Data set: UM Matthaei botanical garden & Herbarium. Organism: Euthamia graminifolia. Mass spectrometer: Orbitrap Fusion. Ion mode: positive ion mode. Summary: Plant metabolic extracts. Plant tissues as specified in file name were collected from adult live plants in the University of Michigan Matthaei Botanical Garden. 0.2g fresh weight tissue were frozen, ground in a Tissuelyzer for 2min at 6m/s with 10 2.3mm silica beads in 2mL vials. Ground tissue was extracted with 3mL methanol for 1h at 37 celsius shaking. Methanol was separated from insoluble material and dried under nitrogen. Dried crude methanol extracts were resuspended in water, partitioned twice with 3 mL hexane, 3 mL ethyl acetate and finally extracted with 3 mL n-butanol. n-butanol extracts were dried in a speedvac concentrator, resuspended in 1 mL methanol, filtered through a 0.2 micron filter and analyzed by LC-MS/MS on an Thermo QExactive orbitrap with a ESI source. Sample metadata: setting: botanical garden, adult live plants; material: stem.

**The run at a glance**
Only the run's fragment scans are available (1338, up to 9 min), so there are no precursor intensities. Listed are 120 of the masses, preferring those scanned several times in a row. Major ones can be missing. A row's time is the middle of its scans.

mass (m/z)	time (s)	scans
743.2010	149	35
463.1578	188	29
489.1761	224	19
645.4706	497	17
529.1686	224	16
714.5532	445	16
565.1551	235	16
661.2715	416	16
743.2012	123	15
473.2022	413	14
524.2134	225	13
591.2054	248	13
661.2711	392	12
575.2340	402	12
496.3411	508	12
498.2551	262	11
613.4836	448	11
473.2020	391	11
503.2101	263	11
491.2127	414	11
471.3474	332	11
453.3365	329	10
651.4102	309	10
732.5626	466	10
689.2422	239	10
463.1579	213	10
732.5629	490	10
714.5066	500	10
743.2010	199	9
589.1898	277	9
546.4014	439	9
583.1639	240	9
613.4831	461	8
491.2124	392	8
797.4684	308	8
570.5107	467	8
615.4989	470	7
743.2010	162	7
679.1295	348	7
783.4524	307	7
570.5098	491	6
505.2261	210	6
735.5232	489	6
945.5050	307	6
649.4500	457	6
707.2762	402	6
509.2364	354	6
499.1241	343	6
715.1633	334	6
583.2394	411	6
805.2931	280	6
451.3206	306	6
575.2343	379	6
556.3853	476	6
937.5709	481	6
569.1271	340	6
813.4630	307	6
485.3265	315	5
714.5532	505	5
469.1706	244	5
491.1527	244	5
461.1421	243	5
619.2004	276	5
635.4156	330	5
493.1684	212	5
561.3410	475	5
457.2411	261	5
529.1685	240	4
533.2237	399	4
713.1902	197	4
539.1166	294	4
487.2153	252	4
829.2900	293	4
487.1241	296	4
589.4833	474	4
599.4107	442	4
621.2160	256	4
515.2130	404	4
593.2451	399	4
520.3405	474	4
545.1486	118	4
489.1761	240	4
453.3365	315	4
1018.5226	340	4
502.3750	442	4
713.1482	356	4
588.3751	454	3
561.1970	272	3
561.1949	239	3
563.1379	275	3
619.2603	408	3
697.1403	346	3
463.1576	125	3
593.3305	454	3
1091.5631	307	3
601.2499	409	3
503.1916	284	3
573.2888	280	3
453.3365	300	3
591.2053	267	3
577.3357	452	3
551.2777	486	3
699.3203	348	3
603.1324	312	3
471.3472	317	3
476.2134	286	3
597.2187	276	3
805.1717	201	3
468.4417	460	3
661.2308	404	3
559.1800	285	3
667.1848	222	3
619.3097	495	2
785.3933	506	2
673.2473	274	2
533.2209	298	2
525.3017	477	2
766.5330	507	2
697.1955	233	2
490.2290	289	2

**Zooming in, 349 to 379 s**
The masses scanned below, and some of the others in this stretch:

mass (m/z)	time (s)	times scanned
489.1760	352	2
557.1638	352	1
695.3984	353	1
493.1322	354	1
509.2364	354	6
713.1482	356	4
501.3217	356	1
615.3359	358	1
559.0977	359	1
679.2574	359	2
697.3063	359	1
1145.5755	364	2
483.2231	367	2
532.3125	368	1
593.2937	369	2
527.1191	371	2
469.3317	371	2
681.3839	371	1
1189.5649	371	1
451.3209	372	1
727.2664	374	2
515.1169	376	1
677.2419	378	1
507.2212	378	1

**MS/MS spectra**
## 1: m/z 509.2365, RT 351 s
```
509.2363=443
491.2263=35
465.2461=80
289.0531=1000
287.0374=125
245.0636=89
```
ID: Likely formula C24H38O10 ([M+Na]+, ion C24H38NaO10+).
Peak formulas, by exact mass:
- 245.0636 C8H14NaO7+
- 287.0374 C9H12NaO9+
- 289.0531 C9H14NaO9+
- 465.2461 C23H38NaO8+ (loss of CO2)
- 509.2363 C24H38NaO10+ (precursor)

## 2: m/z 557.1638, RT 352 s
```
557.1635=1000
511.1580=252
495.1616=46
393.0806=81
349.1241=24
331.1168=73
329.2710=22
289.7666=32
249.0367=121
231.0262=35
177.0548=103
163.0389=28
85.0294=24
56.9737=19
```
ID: Ion formula C26H30NaO12+; adduct and structure open. Another ion of the same compound would help confirm this.
Peak formulas, by exact mass:
- 85.0294 C4H5O2+
- 163.0389 C9H7O3+
- 177.0548 C10H9O3+
- 231.0262 C10H8NaO5+
- 249.0367 C10H10NaO6+
- 331.1168 C16H20NaO6+
- 393.0806 C16H18NaO10+
- 511.1580 C25H28NaO10+ (loss of CH2O2)
- 557.1635 C26H30NaO12+ (precursor)

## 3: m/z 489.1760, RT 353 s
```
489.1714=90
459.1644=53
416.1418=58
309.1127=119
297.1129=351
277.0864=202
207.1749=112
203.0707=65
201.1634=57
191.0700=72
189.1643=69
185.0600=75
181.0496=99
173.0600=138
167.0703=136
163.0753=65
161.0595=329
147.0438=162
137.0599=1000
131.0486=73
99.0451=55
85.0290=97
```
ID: Ion formula C25H29O10+; adduct and structure open.
Peak formulas, by exact mass:
- 85.0290 C4H5O2+
- 99.0451 C5H7O2+
- 131.0486 C9H7O+
- 137.0599 C8H9O2+
- 147.0438 C9H7O2+
- 161.0595 C10H9O2+
- 163.0753 C10H11O2+
- 167.0703 C9H11O3+
- 173.0600 C11H9O2+
- 181.0496 C9H9O4+
- 185.0600 C12H9O2+
- 189.1643 C14H21+
- 191.0700 C11H11O3+
- 201.1634 C15H21+
- 203.0707 C12H11O3+
- 207.1749 C14H23O+
- 277.0864 C18H13O3+
- 297.1129 C18H17O4+
- 309.1127 C19H17O4+
- 459.1644 C24H27O9+ (loss of CH2O)
- 489.1714 C25H29O10+ (precursor)

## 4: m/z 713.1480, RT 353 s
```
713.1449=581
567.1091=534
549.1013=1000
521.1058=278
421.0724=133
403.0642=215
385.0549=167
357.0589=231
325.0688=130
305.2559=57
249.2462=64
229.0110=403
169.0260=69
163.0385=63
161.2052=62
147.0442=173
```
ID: Likely formula C35H30O15 ([M+Na]+, ion C35H30NaO15+).
Peak formulas, by exact mass:
- 147.0442 C9H7O2+
- 163.0385 C9H7O3+
- 169.0260 C9H6NaO2+
- 229.0110 C10H6NaO5+
- 325.0688 C16H14NaO6+
- 357.0589 C16H14NaO8+
- 403.0642 C17H16NaO10+
- 521.1058 C25H22NaO11+
- 549.1013 C26H22NaO12+
- 713.1449 C35H30NaO15+ (precursor)

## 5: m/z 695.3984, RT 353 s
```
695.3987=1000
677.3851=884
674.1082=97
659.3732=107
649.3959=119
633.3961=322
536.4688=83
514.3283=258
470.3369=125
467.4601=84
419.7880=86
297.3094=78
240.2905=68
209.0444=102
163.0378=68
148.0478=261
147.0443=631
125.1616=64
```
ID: Ion formula probably C35H60NaO12+.

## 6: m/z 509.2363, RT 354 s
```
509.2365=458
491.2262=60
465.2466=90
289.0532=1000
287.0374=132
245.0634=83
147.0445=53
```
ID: Likely formula C24H38O10 ([M+Na]+, ion C24H38NaO10+).
Peak formulas, by exact mass:
- 147.0445 C9H7O2+
- 245.0634 C8H14NaO7+
- 287.0374 C9H12NaO9+
- 289.0532 C9H14NaO9+
- 465.2466 C23H38NaO8+ (loss of CO2)
- 491.2262 C24H36NaO9+ (loss of H2O)
- 509.2365 C24H38NaO10+ (precursor)

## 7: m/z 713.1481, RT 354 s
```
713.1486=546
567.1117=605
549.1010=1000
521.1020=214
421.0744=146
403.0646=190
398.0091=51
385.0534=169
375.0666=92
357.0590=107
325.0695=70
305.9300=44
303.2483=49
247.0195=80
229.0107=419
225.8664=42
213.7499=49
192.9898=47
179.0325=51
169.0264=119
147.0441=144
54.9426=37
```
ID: Likely formula C35H30O15 ([M+Na]+, ion C35H30NaO15+).
Peak formulas, by exact mass:
- 147.0441 C9H7O2+
- 169.0264 C9H6NaO2+
- 179.0325 C7H8NaO4+
- 229.0107 C10H6NaO5+
- 325.0695 C16H14NaO6+
- 357.0590 C16H14NaO8+
- 385.0534 C17H14NaO9+
- 403.0646 C17H16NaO10+
- 421.0744 C17H18NaO11+
- 549.1010 C26H22NaO12+
- 567.1117 C26H24NaO13+
- 713.1486 C35H30NaO15+ (precursor)

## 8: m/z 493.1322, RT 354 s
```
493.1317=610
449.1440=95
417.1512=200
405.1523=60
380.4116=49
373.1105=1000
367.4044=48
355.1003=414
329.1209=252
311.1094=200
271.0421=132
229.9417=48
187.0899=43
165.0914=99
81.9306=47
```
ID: Likely formula C21H26O12 ([M+Na]+, ion C21H26NaO12+).
Peak formulas, by exact mass:
- 165.0914 C10H13O2+
- 271.0421 C9H12NaO8+
- 329.1209 C13H22NaO8+
- 355.1003 C14H20NaO9+
- 373.1105 C14H22NaO10+
- 405.1523 C19H26NaO8+ (loss of C2O4)
- 449.1440 C20H26NaO10+ (loss of CO2)
- 493.1317 C21H26NaO12+ (precursor)
Structure candidates for C21H26O12 [M+Na]+, most likely first:
- 10% CC(=CCOC(=O)c1ccccc1O)COC1OC(COC(=O)CC(=O)O)C(O)C(O)C1O (in silico)
- 90% none of these

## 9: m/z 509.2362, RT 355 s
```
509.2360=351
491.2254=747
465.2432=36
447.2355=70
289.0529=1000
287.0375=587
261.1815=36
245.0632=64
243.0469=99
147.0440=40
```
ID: Likely formula C24H38O10 ([M+Na]+, ion C24H38NaO10+).
Peak formulas, by exact mass:
- 245.0632 C8H14NaO7+
- 287.0375 C9H12NaO9+
- 289.0529 C9H14NaO9+
- 447.2355 C23H36NaO7+ (loss of CH2O3)
- 491.2254 C24H36NaO9+ (loss of H2O)
- 509.2360 C24H38NaO10+ (precursor)

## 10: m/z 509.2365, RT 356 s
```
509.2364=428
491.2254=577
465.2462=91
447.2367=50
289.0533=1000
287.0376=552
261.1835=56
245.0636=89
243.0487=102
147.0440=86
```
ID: Likely formula C24H38O10 ([M+Na]+, ion C24H38NaO10+).
Peak formulas, by exact mass:
- 147.0440 C9H7O2+
- 243.0487 C8H12NaO7+
- 245.0636 C8H14NaO7+
- 261.1835 C15H26NaO2+
- 287.0376 C9H12NaO9+
- 289.0533 C9H14NaO9+
- 447.2367 C23H36NaO7+ (loss of CH2O3)
- 465.2462 C23H38NaO8+ (loss of CO2)
- 491.2254 C24H36NaO9+ (loss of H2O)
- 509.2364 C24H38NaO10+ (precursor)

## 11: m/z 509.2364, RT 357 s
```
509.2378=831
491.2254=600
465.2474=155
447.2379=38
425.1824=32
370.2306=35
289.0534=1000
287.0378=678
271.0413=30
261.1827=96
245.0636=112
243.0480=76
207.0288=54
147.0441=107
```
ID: Likely formula C24H38O10 ([M+Na]+, ion C24H38NaO10+).
Peak formulas, by exact mass:
- 147.0441 C9H7O2+
- 207.0288 C10H7O5+
- 243.0480 C8H12NaO7+
- 245.0636 C8H14NaO7+
- 261.1827 C15H26NaO2+
- 287.0378 C9H12NaO9+
- 289.0534 C9H14NaO9+
- 465.2474 C23H38NaO8+ (loss of CO2)
- 491.2254 C24H36NaO9+ (loss of H2O)
- 509.2378 C24H38NaO10+ (precursor)

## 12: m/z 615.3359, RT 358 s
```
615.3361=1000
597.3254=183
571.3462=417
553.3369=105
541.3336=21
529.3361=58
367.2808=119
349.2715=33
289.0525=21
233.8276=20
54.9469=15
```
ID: Likely formula C29H52O12 ([M+Na]+, ion C29H52NaO12+).
Peak formulas, by exact mass:
- 289.0525 C9H14NaO9+
- 349.2715 C20H38NaO3+
- 529.3361 C26H50NaO9+ (loss of C3H2O3)
- 553.3369 C28H50NaO9+ (loss of CH2O3)
- 571.3462 C28H52NaO10+ (loss of CO2)
- 597.3254 C29H50NaO11+ (loss of H2O)
- 615.3361 C29H52NaO12+ (precursor)

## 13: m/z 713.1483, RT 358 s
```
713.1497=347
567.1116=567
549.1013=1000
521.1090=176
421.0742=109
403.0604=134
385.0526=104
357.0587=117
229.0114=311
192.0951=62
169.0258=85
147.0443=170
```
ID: Likely formula C35H30O15 ([M+Na]+, ion C35H30NaO15+). Likely class: Organooxygen compounds.
Peak formulas, by exact mass:
- 147.0443 C9H7O2+
- 169.0258 C9H6NaO2+
- 229.0114 C10H6NaO5+
- 357.0587 C16H14NaO8+
- 385.0526 C17H14NaO9+
- 421.0742 C17H18NaO11+
- 521.1090 C27H21O11+
- 549.1013 C26H22NaO12+
- 567.1116 C26H24NaO13+
- 713.1497 C35H30NaO15+ (precursor)

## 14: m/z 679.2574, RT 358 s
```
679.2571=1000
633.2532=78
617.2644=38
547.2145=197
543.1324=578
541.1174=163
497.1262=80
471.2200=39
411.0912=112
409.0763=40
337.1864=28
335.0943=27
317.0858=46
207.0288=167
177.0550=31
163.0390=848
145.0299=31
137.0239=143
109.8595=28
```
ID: Precursor loses C5H8O4 to 547.2145. Formula candidates: C31H44NaO15+, score 0.78. Top candidate: [M+Na]+ of C31H44O15. Assuming C31H44NaO15+: assigned ions: 633.2532 C30H42NaO13+, 547.2145 C26H36NaO11+, 543.1324 C21H28NaO15+, 541.1174 C21H26NaO15+, 497.1262 C20H26NaO13+, 471.2200 C21H36NaO10+, 411.0912 C16H20NaO11+, 409.0763 C18H17O11+, 317.0858 C11H18NaO9+, 207.0288 C10H7O5+, 163.0390 C9H7O3+, 137.0239 C7H5O3+.

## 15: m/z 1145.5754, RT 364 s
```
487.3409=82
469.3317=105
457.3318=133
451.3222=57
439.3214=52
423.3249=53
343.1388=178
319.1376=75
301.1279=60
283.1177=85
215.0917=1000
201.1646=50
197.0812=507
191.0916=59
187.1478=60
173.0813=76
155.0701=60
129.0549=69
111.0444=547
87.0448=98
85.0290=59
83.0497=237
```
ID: Likely formula C56H88O24 ([M+H]+, ion C56H89O24+).
Peak formulas, by exact mass:
- 83.0497 C5H7O+
- 85.0290 C4H5O2+
- 87.0448 C4H7O2+
- 111.0444 C6H7O2+
- 129.0549 C6H9O3+
- 155.0701 C8H11O3+
- 173.0813 C8H13O4+
- 187.1478 C14H19+
- 191.0916 C8H15O5+
- 197.0812 C10H13O4+
- 201.1646 C15H21+
- 215.0917 C10H15O5+
- 283.1177 C14H19O6+
- 301.1279 C14H21O7+
- 343.1388 C16H23O8+
- 439.3214 C29H43O3+
- 451.3222 C30H43O3+
- 457.3318 C29H45O4+
- 469.3317 C30H45O4+

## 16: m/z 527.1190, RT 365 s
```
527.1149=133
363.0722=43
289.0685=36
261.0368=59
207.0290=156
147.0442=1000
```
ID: Likely formula C26H22O12 ([M+H]+, ion C26H23O12+). Likely class: Organooxygen compounds.
Peak formulas, by exact mass:
- 147.0442 C9H7O2+
- 207.0290 C10H7O5+
- 363.0722 C17H15O9+
- 527.1149 C26H23O12+ (precursor)

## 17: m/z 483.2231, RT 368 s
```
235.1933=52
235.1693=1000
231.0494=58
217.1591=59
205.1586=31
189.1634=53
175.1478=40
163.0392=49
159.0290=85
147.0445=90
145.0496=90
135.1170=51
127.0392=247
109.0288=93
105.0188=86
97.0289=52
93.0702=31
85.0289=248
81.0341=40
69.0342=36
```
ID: Ion formula C24H35O10+; adduct and structure open. Likely class: Prenol lipids.
Peak formulas, by exact mass:
- 81.0341 C5H5O+
- 85.0289 C4H5O2+
- 97.0289 C5H5O2+
- 105.0188 C3H5O4+
- 109.0288 C6H5O2+
- 127.0392 C6H7O3+
- 135.1170 C10H15+
- 145.0496 C6H9O4+
- 147.0445 C9H7O2+
- 159.0290 C6H7O5+
- 163.0392 C9H7O3+
- 175.1478 C13H19+
- 189.1634 C14H21+
- 217.1591 C15H21O+
- 231.0494 C9H11O7+
- 235.1693 C15H23O2+

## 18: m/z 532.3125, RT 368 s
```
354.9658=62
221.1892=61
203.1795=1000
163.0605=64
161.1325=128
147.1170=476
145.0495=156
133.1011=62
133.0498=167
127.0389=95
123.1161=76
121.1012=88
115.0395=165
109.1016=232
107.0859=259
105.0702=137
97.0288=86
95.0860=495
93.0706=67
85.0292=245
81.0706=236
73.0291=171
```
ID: Likely formula C26H42O10 ([M+NH4]+, ion C26H46NO10+). Likely class: Prenol lipids.
Peak formulas, by exact mass:
- 73.0291 C3H5O2+
- 81.0706 C6H9+
- 85.0292 C4H5O2+
- 93.0706 C7H9+
- 95.0860 C7H11+
- 97.0288 C5H5O2+
- 105.0702 C8H9+
- 107.0859 C8H11+
- 109.1016 C8H13+
- 115.0395 C5H7O3+
- 121.1012 C9H13+
- 123.1161 C9H15+
- 127.0389 C6H7O3+
- 133.0498 C5H9O4+
- 133.1011 C10H13+
- 145.0495 C6H9O4+
- 147.1170 C11H15+
- 161.1325 C12H17+
- 163.0605 C6H11O5+
- 203.1795 C15H23+

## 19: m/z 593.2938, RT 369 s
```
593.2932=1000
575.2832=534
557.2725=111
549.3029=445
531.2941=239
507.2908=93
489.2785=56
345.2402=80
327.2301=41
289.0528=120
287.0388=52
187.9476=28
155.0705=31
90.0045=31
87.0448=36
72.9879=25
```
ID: [M+Na]+ of C29H46O11; probably C=C1C(OC2OC(CO)C(O)C(O)C2O)CC2C(C)(C)C(O)CCC2(C)C1CCC(C)=CCOC(=O)CC(=O)O or a near isomer. Likely class: Prenol lipids.
Peak formulas, by exact mass:
- 87.0448 C4H7O2+
- 155.0705 C8H11O3+
- 287.0388 C9H12NaO9+
- 289.0528 C9H14NaO9+
- 327.2301 C20H32NaO2+
- 345.2402 C20H34NaO3+
- 531.2941 C28H44NaO8+ (loss of CH2O3)
- 549.3029 C28H46NaO9+ (loss of CO2)
- 575.2832 C29H44NaO10+ (loss of H2O)
- 593.2932 C29H46NaO11+ (precursor)
Structure candidates for C29H46O11 [M+Na]+, most likely first:
- 29% C=C1C(OC2OC(CO)C(O)C(O)C2O)CC2C(C)(C)C(O)CCC2(C)C1CCC(C)=CCOC(=O)CC(=O)O
- 11% C=C1C(OC2OC(COC(=O)CC(=O)O)C(O)C(O)C2O)CC2C(C)(C)C(O)CCC2(C)C1CCC(C)=CCO
- 60% none of these

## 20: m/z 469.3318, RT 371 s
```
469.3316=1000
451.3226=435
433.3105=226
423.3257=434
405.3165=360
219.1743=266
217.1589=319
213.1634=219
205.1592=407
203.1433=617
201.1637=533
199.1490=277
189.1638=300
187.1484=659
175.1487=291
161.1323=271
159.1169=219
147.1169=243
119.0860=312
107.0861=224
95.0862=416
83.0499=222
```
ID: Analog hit: Asiatic Acid | CC1CCC2(C(=O)O)CCC3(C)C(=CCC4C5(C)CC(O)C(O)C(C)(CO)C5CCC43C)C2C1C | [M+H-H2O]+ | delta -2.0157 | -H2. Ion formula C30H45O4+. The formula is firmer than the structure.
Peak formulas, by exact mass:
- 95.0862 C7H11+
- 107.0861 C8H11+
- 119.0860 C9H11+
- 147.1169 C11H15+
- 159.1169 C12H15+
- 161.1323 C12H17+
- 175.1487 C13H19+
- 187.1484 C14H19+
- 189.1638 C14H21+
- 199.1490 C15H19+
- 201.1637 C15H21+
- 203.1433 C14H19O+
- 205.1592 C14H21O+
- 213.1634 C16H21+
- 217.1589 C15H21O+
- 219.1743 C15H23O+
- 405.3165 C29H41O+ (loss of CH2O2 + H2O)
- 423.3257 C29H43O2+ (loss of CH2O2)
- 433.3105 C30H41O2+ (loss of 2 H2O)
- 451.3226 C30H43O3+ (loss of H2O)
- 469.3316 C30H45O4+ (precursor)

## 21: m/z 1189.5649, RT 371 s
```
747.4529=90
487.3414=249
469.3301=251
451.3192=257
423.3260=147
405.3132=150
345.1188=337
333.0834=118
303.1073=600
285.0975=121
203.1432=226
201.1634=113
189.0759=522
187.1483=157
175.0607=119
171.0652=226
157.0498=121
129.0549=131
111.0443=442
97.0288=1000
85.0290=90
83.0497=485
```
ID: Likely formula C57H88O26 ([M+H]+, ion C57H89O26+). Likely class: Prenol lipids.
Peak formulas, by exact mass:
- 83.0497 C5H7O+
- 85.0290 C4H5O2+
- 97.0288 C5H5O2+
- 111.0443 C6H7O2+
- 129.0549 C6H9O3+
- 157.0498 C7H9O4+
- 171.0652 C8H11O4+
- 175.0607 C7H11O5+
- 187.1483 C14H19+
- 189.0759 C8H13O5+
- 201.1634 C15H21+
- 203.1432 C14H19O+
- 285.0975 C13H17O7+
- 303.1073 C13H19O8+
- 345.1188 C15H21O9+
- 423.3260 C29H43O2+
- 487.3414 C30H47O5+
- 747.4529 C38H67O14+

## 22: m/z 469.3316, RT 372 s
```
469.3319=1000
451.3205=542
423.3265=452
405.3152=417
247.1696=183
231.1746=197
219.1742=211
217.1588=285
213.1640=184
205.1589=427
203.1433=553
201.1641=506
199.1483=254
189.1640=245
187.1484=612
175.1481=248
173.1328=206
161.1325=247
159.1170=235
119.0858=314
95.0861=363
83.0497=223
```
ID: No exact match. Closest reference: a known compound, C=C(C)C1CCC2(C(=O)O)CCC3(C)C(CCC4C5(C)CCC(=O)C(C)(C)C5C(O)CC43C)C12 ([M+H]+ 471.3469), shifted by -2.0157 (-H2). That gives C30H44O4 ([M+H]+). The scaffold is a hypothesis.
Peak formulas, by exact mass:
- 95.0861 C7H11+
- 119.0858 C9H11+
- 159.1170 C12H15+
- 161.1325 C12H17+
- 173.1328 C13H17+
- 175.1481 C13H19+
- 187.1484 C14H19+
- 189.1640 C14H21+
- 199.1483 C15H19+
- 201.1641 C15H21+
- 203.1433 C14H19O+
- 205.1589 C14H21O+
- 213.1640 C16H21+
- 217.1588 C15H21O+
- 219.1742 C15H23O+
- 231.1746 C16H23O+
- 405.3152 C29H41O+ (loss of CH2O2 + H2O)
- 451.3205 C30H43O3+ (loss of H2O)
- 469.3319 C30H45O4+ (precursor)

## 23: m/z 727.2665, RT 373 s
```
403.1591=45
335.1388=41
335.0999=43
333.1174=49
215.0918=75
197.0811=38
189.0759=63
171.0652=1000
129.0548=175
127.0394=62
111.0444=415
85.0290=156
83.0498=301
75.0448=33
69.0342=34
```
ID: By mass alone: 129.0548 C6H9O3+, 127.0394 C6H7O3+, 111.0444 C6H7O2+, 85.0290 C4H5O2+, 83.0498 C5H7O+.

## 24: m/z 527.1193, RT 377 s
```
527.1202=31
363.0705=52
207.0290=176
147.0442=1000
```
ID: Ion formula C26H23O12+; adduct and structure open.
Peak formulas, by exact mass:
- 147.0442 C9H7O2+
- 207.0290 C10H7O5+
- 363.0705 C17H15O9+
- 527.1202 C26H23O12+ (precursor)

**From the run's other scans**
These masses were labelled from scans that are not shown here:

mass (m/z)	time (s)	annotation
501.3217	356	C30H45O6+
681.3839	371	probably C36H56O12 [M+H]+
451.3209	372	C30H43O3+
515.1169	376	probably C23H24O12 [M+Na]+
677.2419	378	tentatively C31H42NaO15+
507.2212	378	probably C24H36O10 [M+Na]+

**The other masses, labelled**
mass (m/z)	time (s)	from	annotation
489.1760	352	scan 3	C25H29O10+
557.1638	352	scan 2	probably C26H30NaO12+
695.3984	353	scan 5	tentatively C35H60NaO12+
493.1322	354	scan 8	probably C21H26O12 [M+Na]+
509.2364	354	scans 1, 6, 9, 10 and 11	probably C24H38O10 [M+Na]+
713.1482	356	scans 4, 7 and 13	probably C35H30O15 [M+Na]+
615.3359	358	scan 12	probably C29H52O12 [M+Na]+
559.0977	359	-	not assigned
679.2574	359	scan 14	not assigned
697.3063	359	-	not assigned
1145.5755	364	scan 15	probably C56H88O24 [M+H]+
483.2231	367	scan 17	C24H35O10+
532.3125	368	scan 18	probably C26H42O10 [M+NH4]+
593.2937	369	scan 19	likely C=C1C(OC2OC(CO)C(O)C(O)C2O)CC2C(C)(C)C(O)CCC2(C)C1CCC(C)=CCOC(=O)CC(=O)O or an isomer, C29H46O11 [M+Na]+
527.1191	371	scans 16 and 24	probably C26H22O12 [M+H]+
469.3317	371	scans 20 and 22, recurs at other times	probably C30H44O4 [M+H]+ (perhaps background, or a peak's tail)
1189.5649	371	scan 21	probably C57H88O26 [M+H]+
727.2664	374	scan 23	not assigned